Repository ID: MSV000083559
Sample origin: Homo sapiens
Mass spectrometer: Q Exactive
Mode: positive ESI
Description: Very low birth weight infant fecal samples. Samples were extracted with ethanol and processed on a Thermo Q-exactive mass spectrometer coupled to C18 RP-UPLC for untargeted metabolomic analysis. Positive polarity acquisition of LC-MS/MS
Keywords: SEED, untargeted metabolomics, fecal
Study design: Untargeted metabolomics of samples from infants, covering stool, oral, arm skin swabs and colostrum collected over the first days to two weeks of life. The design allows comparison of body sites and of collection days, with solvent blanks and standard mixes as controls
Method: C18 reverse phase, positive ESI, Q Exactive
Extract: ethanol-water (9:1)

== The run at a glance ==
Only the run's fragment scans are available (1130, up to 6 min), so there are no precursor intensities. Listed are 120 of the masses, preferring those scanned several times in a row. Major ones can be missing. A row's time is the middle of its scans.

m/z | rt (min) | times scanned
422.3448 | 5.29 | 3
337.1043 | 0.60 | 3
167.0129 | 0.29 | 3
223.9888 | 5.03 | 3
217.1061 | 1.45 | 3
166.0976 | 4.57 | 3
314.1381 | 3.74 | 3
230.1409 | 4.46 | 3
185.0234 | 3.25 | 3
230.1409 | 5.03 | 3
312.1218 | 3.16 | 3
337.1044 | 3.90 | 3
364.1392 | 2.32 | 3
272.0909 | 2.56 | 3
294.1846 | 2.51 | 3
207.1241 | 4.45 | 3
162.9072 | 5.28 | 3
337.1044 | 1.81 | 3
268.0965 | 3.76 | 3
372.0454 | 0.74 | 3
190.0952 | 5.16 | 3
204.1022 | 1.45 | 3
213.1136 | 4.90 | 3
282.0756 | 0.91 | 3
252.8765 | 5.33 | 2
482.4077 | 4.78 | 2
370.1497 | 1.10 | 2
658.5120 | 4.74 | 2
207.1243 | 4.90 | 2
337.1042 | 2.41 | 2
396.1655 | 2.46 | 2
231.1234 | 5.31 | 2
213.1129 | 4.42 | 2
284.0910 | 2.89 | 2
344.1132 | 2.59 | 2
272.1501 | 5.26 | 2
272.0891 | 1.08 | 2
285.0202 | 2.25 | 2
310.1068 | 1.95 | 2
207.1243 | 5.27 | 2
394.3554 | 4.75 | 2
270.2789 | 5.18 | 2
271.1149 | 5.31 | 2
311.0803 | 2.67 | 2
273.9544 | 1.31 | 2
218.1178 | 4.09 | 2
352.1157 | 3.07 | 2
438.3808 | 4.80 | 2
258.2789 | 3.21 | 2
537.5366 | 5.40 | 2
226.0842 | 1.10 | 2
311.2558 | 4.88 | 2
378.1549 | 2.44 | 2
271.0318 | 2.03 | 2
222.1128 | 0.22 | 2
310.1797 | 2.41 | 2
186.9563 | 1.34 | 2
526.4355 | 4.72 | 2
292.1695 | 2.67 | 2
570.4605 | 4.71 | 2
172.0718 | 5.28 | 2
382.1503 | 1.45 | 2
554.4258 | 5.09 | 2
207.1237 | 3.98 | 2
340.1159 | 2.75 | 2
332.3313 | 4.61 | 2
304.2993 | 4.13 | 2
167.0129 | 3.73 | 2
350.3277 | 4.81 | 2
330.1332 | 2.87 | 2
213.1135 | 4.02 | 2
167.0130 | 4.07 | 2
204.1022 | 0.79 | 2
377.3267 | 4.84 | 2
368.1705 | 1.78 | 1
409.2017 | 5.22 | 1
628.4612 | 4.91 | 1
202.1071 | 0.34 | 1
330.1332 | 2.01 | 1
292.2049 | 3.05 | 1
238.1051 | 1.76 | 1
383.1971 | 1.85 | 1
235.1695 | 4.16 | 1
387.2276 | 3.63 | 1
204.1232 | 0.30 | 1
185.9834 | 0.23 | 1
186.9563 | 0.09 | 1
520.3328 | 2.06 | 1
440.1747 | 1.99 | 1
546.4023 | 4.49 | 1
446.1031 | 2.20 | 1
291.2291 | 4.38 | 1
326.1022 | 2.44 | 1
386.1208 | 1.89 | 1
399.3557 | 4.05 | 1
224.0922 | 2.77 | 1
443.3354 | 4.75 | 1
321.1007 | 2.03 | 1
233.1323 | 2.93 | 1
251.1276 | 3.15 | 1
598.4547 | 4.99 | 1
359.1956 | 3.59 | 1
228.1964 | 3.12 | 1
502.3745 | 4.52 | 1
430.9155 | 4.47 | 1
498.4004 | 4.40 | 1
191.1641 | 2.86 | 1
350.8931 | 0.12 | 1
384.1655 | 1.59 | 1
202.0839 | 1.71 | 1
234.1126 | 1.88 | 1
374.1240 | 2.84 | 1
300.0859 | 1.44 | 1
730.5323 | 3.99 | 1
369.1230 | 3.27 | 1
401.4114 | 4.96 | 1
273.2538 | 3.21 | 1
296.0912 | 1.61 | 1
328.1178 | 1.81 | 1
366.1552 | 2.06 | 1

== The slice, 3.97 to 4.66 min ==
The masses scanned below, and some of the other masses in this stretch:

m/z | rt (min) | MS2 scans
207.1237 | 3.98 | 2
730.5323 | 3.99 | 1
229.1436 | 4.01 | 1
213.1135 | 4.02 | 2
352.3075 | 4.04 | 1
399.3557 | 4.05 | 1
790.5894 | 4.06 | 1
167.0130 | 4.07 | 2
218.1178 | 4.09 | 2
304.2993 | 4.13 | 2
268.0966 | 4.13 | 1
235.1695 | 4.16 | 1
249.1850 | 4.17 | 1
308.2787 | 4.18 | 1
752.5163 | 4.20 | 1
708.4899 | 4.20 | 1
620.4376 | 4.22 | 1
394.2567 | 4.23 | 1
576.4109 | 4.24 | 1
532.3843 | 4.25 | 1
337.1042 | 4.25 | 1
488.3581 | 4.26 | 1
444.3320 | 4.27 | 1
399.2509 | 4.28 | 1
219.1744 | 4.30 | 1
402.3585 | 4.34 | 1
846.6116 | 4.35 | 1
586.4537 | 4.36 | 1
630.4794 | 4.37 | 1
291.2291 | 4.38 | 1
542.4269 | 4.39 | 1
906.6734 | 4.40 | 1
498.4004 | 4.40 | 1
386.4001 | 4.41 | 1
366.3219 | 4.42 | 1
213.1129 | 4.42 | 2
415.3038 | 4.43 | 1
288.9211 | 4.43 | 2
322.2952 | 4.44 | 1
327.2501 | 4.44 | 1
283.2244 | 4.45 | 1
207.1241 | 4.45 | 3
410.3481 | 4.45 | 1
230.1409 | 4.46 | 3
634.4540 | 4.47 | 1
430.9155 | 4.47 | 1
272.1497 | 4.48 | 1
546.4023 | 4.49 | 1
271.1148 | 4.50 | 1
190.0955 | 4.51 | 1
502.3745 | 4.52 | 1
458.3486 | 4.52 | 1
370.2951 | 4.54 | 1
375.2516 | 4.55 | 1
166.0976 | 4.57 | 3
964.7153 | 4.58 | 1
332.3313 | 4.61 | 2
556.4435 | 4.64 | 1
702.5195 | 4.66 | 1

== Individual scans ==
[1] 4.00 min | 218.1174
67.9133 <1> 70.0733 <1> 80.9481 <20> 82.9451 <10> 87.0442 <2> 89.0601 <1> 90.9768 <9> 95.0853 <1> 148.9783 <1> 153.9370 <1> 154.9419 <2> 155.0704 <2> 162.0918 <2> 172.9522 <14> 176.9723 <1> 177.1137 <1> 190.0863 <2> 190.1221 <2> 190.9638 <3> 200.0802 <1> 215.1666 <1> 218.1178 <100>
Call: Ion formula probably C13H16NO2+. This spectrum alone may not be enough to confirm it.

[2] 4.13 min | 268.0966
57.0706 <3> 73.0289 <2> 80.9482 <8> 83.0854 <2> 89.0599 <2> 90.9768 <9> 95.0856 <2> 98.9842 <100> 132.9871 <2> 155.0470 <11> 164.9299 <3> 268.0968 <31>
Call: Ion formula probably C16H14NO3+. A better scan would help confirm this. Much of the strong signal is not assigned to this ion.

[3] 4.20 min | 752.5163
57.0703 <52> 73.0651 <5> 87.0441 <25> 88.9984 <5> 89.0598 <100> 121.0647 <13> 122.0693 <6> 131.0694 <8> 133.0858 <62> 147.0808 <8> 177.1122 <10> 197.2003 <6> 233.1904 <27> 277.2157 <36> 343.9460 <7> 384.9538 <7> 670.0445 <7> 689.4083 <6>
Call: [M+NH4]+ of C38H70O13, probably CC(C)(C)CC(C)(C)c1ccc(OCCOCCOCCOCCOCCOCCOCCOCCOCCOCCOCCOCCO)cc1. Likely class: Benzene and substituted derivatives.
Possible structures for C38H70O13 [M+NH4]+ (probability):
- CC(C)(C)CC(C)(C)c1ccc(OCCOCCOCCOCCOCCOCCOCCOCCOCCOCCOCCOCCO)cc1 (0.74)
- CCCCCCCCc1ccc(OCCOCCOCCOCCOCCOCCOCCOCCOCCOCCOCCOCCO)cc1 (0.04)
- not listed (0.22)
Peak assignments:
- 57.0703 C4H9+
- 73.0651 C4H9O+
- 87.0441 C4H7O2+
- 89.0598 C4H9O2+
- 121.0647 C8H9O+
- 131.0694 C6H11O3+
- 133.0858 C6H13O3+
- 147.0808 C10H11O+
- 177.1122 C8H17O4+
- 233.1904 C16H25O+
- 277.2157 C18H29O2+

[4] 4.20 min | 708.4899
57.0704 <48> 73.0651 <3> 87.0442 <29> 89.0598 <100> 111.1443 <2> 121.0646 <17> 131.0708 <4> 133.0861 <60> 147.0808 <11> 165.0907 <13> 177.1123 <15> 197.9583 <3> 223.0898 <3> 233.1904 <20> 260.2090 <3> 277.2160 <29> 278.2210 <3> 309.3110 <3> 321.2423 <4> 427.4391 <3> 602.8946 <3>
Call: [M+NH4]+ of C36H66O12, probably Octoxynol-11, CC(C)(C)CC(C)(C)c1ccc(OCCOCCOCCOCCOCCOCCOCCOCCOCCOCCOCCO)cc1.
Possible structures for C36H66O12 [M+NH4]+ (probability):
- Octoxynol-11, CC(C)(C)CC(C)(C)c1ccc(OCCOCCOCCOCCOCCOCCOCCOCCOCCOCCOCCO)cc1 (0.75)
- CCCCCCCCc1ccc(OCCOCCOCCOCCOCCOCCOCCOCCOCCOCCOCCO)cc1 (0.03)
- not listed (0.22)
Peak assignments:
- 57.0704 C4H9+
- 87.0442 C4H7O2+
- 89.0598 C4H9O2+
- 121.0646 C8H9O+
- 133.0861 C6H13O3+
- 147.0808 C10H11O+
- 165.0907 C10H13O2+
- 177.1123 C8H17O4+
- 233.1904 C16H25O+
- 277.2160 C18H29O2+

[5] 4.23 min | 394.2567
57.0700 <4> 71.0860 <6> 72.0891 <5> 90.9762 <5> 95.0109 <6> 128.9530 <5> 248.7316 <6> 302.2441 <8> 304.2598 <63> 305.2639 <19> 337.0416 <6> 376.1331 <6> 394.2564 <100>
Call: Fragments with one fitting formula: 71.0860 C5H11+, 57.0700 C4H9+.

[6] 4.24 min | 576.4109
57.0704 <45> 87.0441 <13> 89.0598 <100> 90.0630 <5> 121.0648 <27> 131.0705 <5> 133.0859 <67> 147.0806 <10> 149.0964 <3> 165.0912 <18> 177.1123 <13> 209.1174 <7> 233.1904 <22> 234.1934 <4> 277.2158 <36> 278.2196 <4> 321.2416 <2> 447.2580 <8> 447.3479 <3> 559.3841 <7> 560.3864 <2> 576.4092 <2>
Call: Tentatively Anapoe-X-114, CC(C)(C)CC(C)(C)c1ccc(OCCOCCOCCOCCOCCOCCOCCOCCO)cc1 (C30H54O9, [M+NH4]+).
Possible structures for C30H54O9 [M+NH4]+ (probability):
- Anapoe-X-114, CC(C)(C)CC(C)(C)c1ccc(OCCOCCOCCOCCOCCOCCOCCOCCO)cc1 (0.53)
- CCCCCCCCc1ccc(OCCOCCOCCOCCOCCOCCOCCOCCO)cc1 (0.11)
- not listed (0.36)
Peak assignments:
- 57.0704 C4H9+
- 87.0441 C4H7O2+
- 89.0598 C4H9O2+
- 121.0648 C8H9O+
- 131.0705 C6H11O3+
- 133.0859 C6H13O3+
- 147.0806 C10H11O+
- 165.0912 C10H13O2+
- 177.1123 C8H17O4+
- 209.1174 C12H17O3+
- 233.1904 C16H25O+
- 277.2158 C18H29O2+
- 447.2580 C22H39O9+
- 559.3841 C30H55O9+ (NH3 lost)
- 576.4092 C30H58NO9+ (precursor)

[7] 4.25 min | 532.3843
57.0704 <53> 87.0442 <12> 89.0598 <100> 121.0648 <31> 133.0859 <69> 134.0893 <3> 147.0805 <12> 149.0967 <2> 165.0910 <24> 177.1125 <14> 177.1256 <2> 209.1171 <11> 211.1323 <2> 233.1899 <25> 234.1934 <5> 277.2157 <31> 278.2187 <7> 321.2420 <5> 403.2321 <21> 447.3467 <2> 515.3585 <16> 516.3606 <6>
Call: [M+NH4]+ of C28H50O8, probably CC(C)(C)CC(C)(C)c1ccc(OCCOCCOCCOCCOCCOCCOCCO)cc1.
Possible structures for C28H50O8 [M+NH4]+ (probability):
- CC(C)(C)CC(C)(C)c1ccc(OCCOCCOCCOCCOCCOCCOCCO)cc1 (0.77)
- not listed (0.23)
Peak assignments:
- 57.0704 C4H9+
- 87.0442 C4H7O2+
- 121.0648 C8H9O+
- 147.0805 C10H11O+
- 165.0910 C10H13O2+
- 209.1171 C12H17O3+
- 233.1899 C16H25O+
- 277.2157 C18H29O2+
- 403.2321 C20H35O8+
- 515.3585 C28H51O8+ (NH3 lost)

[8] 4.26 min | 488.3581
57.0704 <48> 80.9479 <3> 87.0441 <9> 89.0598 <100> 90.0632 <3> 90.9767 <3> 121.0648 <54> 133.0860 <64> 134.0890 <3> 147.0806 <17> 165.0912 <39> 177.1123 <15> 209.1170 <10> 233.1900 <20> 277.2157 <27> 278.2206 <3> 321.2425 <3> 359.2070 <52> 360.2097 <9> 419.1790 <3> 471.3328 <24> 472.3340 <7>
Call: [M+NH4]+ of C26H46O7, probably CC(C)(C)CC(C)(C)c1ccc(OCCOCCOCCOCCOCCOCCO)cc1.
Possible structures for C26H46O7 [M+NH4]+ (probability):
- CC(C)(C)CC(C)(C)c1ccc(OCCOCCOCCOCCOCCOCCO)cc1 (0.78)
- not listed (0.22)
Peak assignments:
- 57.0704 C4H9+
- 87.0441 C4H7O2+
- 121.0648 C8H9O+
- 147.0806 C10H11O+
- 165.0912 C10H13O2+
- 209.1170 C12H17O3+
- 233.1900 C16H25O+
- 359.2070 C18H31O7+
- 471.3328 C26H47O7+ (NH3 lost)

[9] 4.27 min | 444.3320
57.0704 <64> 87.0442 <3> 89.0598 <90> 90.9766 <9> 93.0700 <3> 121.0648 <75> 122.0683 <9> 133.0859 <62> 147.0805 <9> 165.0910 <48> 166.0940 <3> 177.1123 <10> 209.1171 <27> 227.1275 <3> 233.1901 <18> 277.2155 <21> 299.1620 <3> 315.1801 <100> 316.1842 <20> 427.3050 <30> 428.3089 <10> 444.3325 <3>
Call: [M+NH4]+ of C24H42O6, probably CC(C)(C)CC(C)(C)c1ccc(OCCOCCOCCOCCOCCO)cc1. Likely class: Benzene and substituted derivatives.
Possible structures for C24H42O6 [M+NH4]+ (probability):
- CC(C)(C)CC(C)(C)c1ccc(OCCOCCOCCOCCOCCO)cc1 (0.76)
- not listed (0.24)
Peak assignments:
- 57.0704 C4H9+
- 121.0648 C8H9O+
- 147.0805 C10H11O+
- 165.0910 C10H13O2+
- 209.1171 C12H17O3+
- 233.1901 C16H25O+
- 315.1801 C16H27O6+
- 427.3050 C24H43O6+ (NH3 lost)
- 444.3325 C24H46NO6+ (precursor)

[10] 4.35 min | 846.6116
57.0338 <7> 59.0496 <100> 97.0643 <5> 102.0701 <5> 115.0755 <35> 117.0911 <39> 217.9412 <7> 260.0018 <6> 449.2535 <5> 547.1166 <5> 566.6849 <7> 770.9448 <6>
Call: Ion formula probably C42H88NO15+. Likely class: Organooxygen compounds.
Possible structures for C42H84O15 [M+NH4]+ (probability):
- CC(O)COC(C)COC(C)COC(C)COC(C)COC(C)COC(C)COC(C)COC(C)COC(C)COC(C)COC(C)COC(C)COCC1CO1 (in silico) (0.07)
- CC(CO)OCC(C)OCC(C)OCC(C)OCC(C)OCC(C)OCC(C)OCC(C)OCC(C)OCC(C)OCC(C)OCC(C)OCC(C)OCC1CO1 (in silico) (0.03)
- not listed (0.90)
Peak assignments:
- 57.0338 C3H5O+
- 59.0496 C3H7O+
- 97.0643 C6H9O+
- 115.0755 C6H11O2+
- 117.0911 C6H13O2+
- 449.2535 C25H37O7+

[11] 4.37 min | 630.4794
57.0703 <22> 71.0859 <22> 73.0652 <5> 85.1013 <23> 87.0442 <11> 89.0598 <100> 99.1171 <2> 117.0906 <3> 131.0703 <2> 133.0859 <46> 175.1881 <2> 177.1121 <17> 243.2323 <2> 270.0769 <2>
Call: Ion C31H68NO11+, likely [M+NH4]+ of C31H64O11; structure open.
Possible structures for C31H64O11 [M+NH4]+ (probability):
- CCCCCCCCCCCOCCOCCOCCOCCOCCOCCOCCOCCOCCOCCO (0.55)
- not listed (0.45)
Peak assignments:
- 57.0703 C4H9+
- 71.0859 C5H11+
- 73.0652 C4H9O+
- 85.1013 C6H13+
- 87.0442 C4H7O2+
- 89.0598 C4H9O2+
- 133.0859 C6H13O3+
- 177.1121 C8H17O4+

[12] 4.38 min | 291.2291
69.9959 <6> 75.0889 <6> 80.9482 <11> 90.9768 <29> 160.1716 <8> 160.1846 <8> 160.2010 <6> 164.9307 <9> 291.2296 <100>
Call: Ion formula C17H32NaO2+; adduct and structure open. This ion alone may not settle the call.

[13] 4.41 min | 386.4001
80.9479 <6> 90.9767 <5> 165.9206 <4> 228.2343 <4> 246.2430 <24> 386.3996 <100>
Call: Ion formula C24H52NO2+; adduct and structure open.
Peak assignments:
- 246.2430 C14H32NO2+
- 386.3996 C24H52NO2+ (precursor)

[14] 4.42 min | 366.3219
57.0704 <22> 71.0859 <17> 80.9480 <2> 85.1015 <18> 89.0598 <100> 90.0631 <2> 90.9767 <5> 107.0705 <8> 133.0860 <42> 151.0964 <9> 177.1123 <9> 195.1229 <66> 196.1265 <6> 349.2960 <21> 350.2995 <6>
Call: [M+NH4]+ of C19H40O5; a weak lead is 2-[2-[2-(2-undecoxyethoxy)ethoxy]ethoxy]ethanol, CCCCCCCCCCCOCCOCCOCCOCCO or something close to it. Likely class: Organooxygen compounds.
Possible structures for C19H40O5 [M+NH4]+ (probability):
- 2-[2-[2-(2-undecoxyethoxy)ethoxy]ethoxy]ethanol, CCCCCCCCCCCOCCOCCOCCOCCO (0.42)
- not listed (0.58)
Peak assignments:
- 57.0704 C4H9+
- 71.0859 C5H11+
- 85.1015 C6H13+
- 107.0705 C4H11O3+
- 151.0964 C6H15O4+
- 195.1229 C8H19O5+
- 349.2960 C19H41O5+ (NH3 lost)

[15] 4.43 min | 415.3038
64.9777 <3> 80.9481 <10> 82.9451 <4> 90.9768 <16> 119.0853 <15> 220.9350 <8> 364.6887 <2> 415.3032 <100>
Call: Ion formula C21H44NaO6+; adduct and structure open. This ion alone may not settle the call.

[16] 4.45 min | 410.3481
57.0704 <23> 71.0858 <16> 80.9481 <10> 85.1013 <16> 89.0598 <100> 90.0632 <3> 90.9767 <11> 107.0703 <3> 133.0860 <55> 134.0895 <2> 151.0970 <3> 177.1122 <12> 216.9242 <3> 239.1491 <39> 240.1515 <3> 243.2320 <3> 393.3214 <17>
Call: [M+NH4]+ of C21H44O6; a weak lead is 2-[2-[2-[2-(2-undecoxyethoxy)ethoxy]ethoxy]ethoxy]ethanol, CCCCCCCCCCCOCCOCCOCCOCCOCCO or something close to it.
Peak assignments:
- 57.0704 C4H9+
- 71.0858 C5H11+
- 85.1013 C6H13+
- 239.1491 C10H23O6+
- 393.3214 C21H45O6+ (NH3 lost)

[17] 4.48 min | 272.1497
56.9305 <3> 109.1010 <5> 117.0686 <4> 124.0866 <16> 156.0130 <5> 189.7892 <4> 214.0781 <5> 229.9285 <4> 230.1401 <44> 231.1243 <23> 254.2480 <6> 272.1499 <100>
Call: Losses from the precursor: C2H2O to 230.1401. Fragments with one fitting formula: 109.1010 C8H13+.

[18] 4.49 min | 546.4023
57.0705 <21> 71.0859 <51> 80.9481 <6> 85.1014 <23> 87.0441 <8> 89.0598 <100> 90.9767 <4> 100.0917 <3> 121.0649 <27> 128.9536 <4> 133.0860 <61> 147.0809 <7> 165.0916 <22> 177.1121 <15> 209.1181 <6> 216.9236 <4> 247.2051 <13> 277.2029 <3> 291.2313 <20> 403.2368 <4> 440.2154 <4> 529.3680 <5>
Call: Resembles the [M+NH4]+ spectrum of Nonoxynol-9 (CCCCCCCCCc1ccc(OCCOCCOCCOCCOCCOCCOCCOCCOCCO)cc1, m/z 634.4525); the precursor differs by -C4H8O2. Ion C29H56NO8+, neutral C29H52O8. The formula is firmer than the structure.
Peak assignments:
- 57.0705 C4H9+
- 71.0859 C5H11+
- 85.1014 C6H13+
- 87.0441 C4H7O2+
- 121.0649 C8H9O+
- 147.0809 C10H11O+
- 165.0916 C10H13O2+
- 209.1181 C12H17O3+
- 247.2051 C17H27O+
- 291.2313 C19H31O2+

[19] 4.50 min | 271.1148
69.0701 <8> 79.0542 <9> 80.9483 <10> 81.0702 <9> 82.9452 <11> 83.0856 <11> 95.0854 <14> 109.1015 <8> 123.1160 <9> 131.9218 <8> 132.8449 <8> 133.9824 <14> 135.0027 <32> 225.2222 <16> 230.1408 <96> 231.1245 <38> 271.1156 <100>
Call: Fragments with one fitting formula: 109.1015 C8H13+, 95.0854 C7H11+, 83.0856 C6H11+, 81.0702 C6H9+, 79.0542 C6H7+, 69.0701 C5H9+.

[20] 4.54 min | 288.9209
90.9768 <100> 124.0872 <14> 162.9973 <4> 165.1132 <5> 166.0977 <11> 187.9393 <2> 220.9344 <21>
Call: Likely inorganic or metal-containing ion.

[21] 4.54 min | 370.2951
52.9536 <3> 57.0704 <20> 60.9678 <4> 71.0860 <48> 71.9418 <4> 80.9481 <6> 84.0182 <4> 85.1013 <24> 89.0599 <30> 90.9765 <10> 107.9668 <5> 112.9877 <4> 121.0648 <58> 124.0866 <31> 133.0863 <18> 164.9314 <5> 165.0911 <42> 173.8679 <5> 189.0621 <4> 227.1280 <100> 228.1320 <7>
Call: Ion C21H40NO4+, likely [M+NH4]+ of C21H36O4; structure open.
Peak assignments:
- 57.0704 C4H9+
- 71.0860 C5H11+
- 85.1013 C6H13+
- 121.0648 C8H9O+
- 165.0911 C10H13O2+
- 227.1280 C12H19O4+

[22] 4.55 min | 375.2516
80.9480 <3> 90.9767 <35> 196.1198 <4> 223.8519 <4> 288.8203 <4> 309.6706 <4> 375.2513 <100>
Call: Appears at about the same time as scan 21, and together they fit one molecule, C21H36O4, as [M+NH4]+ there and [M+Na]+ here. The ion is then C21H36NaO4+.

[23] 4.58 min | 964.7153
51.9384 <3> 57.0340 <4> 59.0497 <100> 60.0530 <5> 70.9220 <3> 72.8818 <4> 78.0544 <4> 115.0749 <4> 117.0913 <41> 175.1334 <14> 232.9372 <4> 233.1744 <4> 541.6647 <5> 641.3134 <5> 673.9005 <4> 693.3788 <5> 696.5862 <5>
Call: [M+NH4]+ of C48H98O17, probably CC(O)COC(C)COC(C)COC(C)COC(C)COC(C)COC(C)COC(C)COC(C)COC(C)COC(C)COC(C)COC(C)COC(C)COC(C)COC(C)CO.
Possible structures for C48H98O17 [M+NH4]+ (probability):
- CC(O)COC(C)COC(C)COC(C)COC(C)COC(C)COC(C)COC(C)COC(C)COC(C)COC(C)COC(C)COC(C)COC(C)COC(C)COC(C)CO (0.72)
- not listed (0.28)
Peak assignments:
- 57.0340 C3H5O+
- 59.0497 C3H7O+
- 117.0913 C6H13O2+
- 175.1334 C9H19O3+

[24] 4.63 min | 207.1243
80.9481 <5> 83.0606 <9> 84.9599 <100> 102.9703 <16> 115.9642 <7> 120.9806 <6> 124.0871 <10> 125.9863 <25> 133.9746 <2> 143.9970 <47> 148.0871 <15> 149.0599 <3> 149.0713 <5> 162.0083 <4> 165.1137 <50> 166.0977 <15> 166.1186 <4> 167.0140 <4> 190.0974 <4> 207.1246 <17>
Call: Ion formula C10H15N4O+; adduct and structure open. A better scan would help confirm this. Much of the strong signal is not assigned to this ion.

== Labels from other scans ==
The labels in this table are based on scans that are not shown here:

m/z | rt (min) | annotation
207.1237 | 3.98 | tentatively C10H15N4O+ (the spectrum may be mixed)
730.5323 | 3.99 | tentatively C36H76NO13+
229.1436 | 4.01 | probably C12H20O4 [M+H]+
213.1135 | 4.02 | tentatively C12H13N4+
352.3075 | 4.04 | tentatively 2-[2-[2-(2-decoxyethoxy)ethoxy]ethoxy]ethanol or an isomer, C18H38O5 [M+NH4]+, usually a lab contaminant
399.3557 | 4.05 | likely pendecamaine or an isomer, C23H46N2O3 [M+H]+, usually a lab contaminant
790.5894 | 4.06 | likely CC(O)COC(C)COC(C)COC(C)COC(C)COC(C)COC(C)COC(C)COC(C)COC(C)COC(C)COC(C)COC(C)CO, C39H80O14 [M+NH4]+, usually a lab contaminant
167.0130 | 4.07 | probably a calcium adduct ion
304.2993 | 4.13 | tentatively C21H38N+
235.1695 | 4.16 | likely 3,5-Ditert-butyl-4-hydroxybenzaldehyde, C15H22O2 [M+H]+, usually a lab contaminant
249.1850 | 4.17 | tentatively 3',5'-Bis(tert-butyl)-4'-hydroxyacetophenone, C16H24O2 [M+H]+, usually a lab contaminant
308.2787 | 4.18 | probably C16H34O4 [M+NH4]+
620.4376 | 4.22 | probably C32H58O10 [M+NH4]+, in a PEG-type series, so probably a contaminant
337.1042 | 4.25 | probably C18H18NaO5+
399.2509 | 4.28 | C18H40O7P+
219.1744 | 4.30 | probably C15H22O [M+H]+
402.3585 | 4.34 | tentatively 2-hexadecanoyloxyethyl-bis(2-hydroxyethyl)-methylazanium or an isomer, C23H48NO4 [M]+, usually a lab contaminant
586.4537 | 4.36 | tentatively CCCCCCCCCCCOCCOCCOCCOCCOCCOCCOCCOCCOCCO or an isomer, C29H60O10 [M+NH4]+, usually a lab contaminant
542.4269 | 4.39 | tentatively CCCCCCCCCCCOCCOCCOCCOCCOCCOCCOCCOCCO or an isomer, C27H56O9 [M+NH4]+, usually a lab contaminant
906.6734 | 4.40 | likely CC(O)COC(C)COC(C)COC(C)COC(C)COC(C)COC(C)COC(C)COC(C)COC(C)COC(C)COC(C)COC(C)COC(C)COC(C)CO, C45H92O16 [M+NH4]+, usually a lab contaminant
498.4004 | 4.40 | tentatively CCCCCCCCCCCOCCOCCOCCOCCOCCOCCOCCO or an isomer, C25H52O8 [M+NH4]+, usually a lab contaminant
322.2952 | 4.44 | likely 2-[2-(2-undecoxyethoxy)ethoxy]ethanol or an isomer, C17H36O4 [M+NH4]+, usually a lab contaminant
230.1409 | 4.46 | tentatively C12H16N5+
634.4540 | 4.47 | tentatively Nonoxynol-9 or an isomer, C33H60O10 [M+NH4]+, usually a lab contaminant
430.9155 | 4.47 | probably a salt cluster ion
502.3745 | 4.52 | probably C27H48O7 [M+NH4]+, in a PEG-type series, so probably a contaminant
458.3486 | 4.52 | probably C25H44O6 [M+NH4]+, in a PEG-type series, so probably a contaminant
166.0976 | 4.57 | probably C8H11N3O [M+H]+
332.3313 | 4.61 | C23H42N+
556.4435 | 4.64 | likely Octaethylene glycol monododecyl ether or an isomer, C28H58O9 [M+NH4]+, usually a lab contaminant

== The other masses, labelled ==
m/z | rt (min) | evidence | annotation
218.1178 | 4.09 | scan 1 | tentatively C13H16NO2+
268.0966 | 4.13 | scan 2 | tentatively C16H14NO3+ (the spectrum may be mixed)
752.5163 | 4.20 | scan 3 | likely CC(C)(C)CC(C)(C)c1ccc(OCCOCCOCCOCCOCCOCCOCCOCCOCCOCCOCCOCCO)cc1, C38H70O13 [M+NH4]+, usually a lab contaminant
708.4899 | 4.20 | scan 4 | likely Octoxynol-11, C36H66O12 [M+NH4]+, usually a lab contaminant
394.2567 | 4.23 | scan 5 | unlabelled
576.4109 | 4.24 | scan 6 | tentatively Anapoe-X-114, C30H54O9 [M+NH4]+, usually a lab contaminant
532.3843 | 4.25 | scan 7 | likely CC(C)(C)CC(C)(C)c1ccc(OCCOCCOCCOCCOCCOCCOCCO)cc1, C28H50O8 [M+NH4]+, usually a lab contaminant
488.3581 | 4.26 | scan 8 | likely CC(C)(C)CC(C)(C)c1ccc(OCCOCCOCCOCCOCCOCCO)cc1, C26H46O7 [M+NH4]+, usually a lab contaminant
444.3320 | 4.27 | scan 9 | likely CC(C)(C)CC(C)(C)c1ccc(OCCOCCOCCOCCOCCO)cc1, C24H42O6 [M+NH4]+, usually a lab contaminant
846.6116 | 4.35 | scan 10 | tentatively C42H88NO15+
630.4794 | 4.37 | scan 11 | probably C31H64O11 [M+NH4]+, in a PEG-type series, so probably a contaminant
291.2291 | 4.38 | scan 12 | probably C17H32NaO2+
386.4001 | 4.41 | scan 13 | C24H52NO2+
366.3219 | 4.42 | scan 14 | tentatively 2-[2-[2-(2-undecoxyethoxy)ethoxy]ethoxy]ethanol or an isomer, C19H40O5 [M+NH4]+, usually a lab contaminant
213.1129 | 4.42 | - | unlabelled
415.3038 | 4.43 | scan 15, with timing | probably [M+Na]+ of the molecule that gives 410.3481 (C21H44O6), usually a lab contaminant
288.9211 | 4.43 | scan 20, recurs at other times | probably an inorganic or metal-containing ion (perhaps background, or a peak's tail)
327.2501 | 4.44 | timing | probably [M+Na]+ of the molecule that gives 322.2952 (likely 2-[2-(2-undecoxyethoxy)ethoxy]ethanol or an isomer), usually a lab contaminant
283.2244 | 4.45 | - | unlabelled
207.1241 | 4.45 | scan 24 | probably C10H15N4O+ (the spectrum may be mixed)
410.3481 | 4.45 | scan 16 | tentatively 2-[2-[2-[2-(2-undecoxyethoxy)ethoxy]ethoxy]ethoxy]ethanol or an isomer, C21H44O6 [M+NH4]+, usually a lab contaminant
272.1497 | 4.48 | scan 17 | unlabelled
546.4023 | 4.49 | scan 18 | probably C29H52O8 [M+NH4]+, in a PEG-type series, so probably a contaminant
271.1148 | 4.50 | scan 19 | unlabelled
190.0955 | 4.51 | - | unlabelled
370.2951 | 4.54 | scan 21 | probably C21H36O4 [M+NH4]+
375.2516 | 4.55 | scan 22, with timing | probably [M+Na]+ of the molecule that gives 370.2951 (C21H36O4)
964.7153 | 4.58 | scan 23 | likely CC(O)COC(C)COC(C)COC(C)COC(C)COC(C)COC(C)COC(C)COC(C)COC(C)COC(C)COC(C)COC(C)COC(C)COC(C)COC(C)CO, C48H98O17 [M+NH4]+, usually a lab contaminant
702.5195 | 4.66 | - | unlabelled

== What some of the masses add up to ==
- At 4.44 min, 2 masses probably come from one molecule, likely 2-[2-(2-undecoxyethoxy)ethoxy]ethanol or an isomer (C17H36O4), usually a lab contaminant: 322.2952 [M+NH4]+ and 327.2501 [M+Na]+.
- At 4.45 min, 2 masses probably come from one molecule, tentatively 2-[2-[2-[2-(2-undecoxyethoxy)ethoxy]ethoxy]ethoxy]ethanol or an isomer (C21H44O6), usually a lab contaminant: 410.3481 [M+NH4]+ and 415.3038 [M+Na]+.
- At 4.54 min, 2 masses probably come from one molecule, C21H36O4: 370.2951 [M+NH4]+ and 375.2516 [M+Na]+.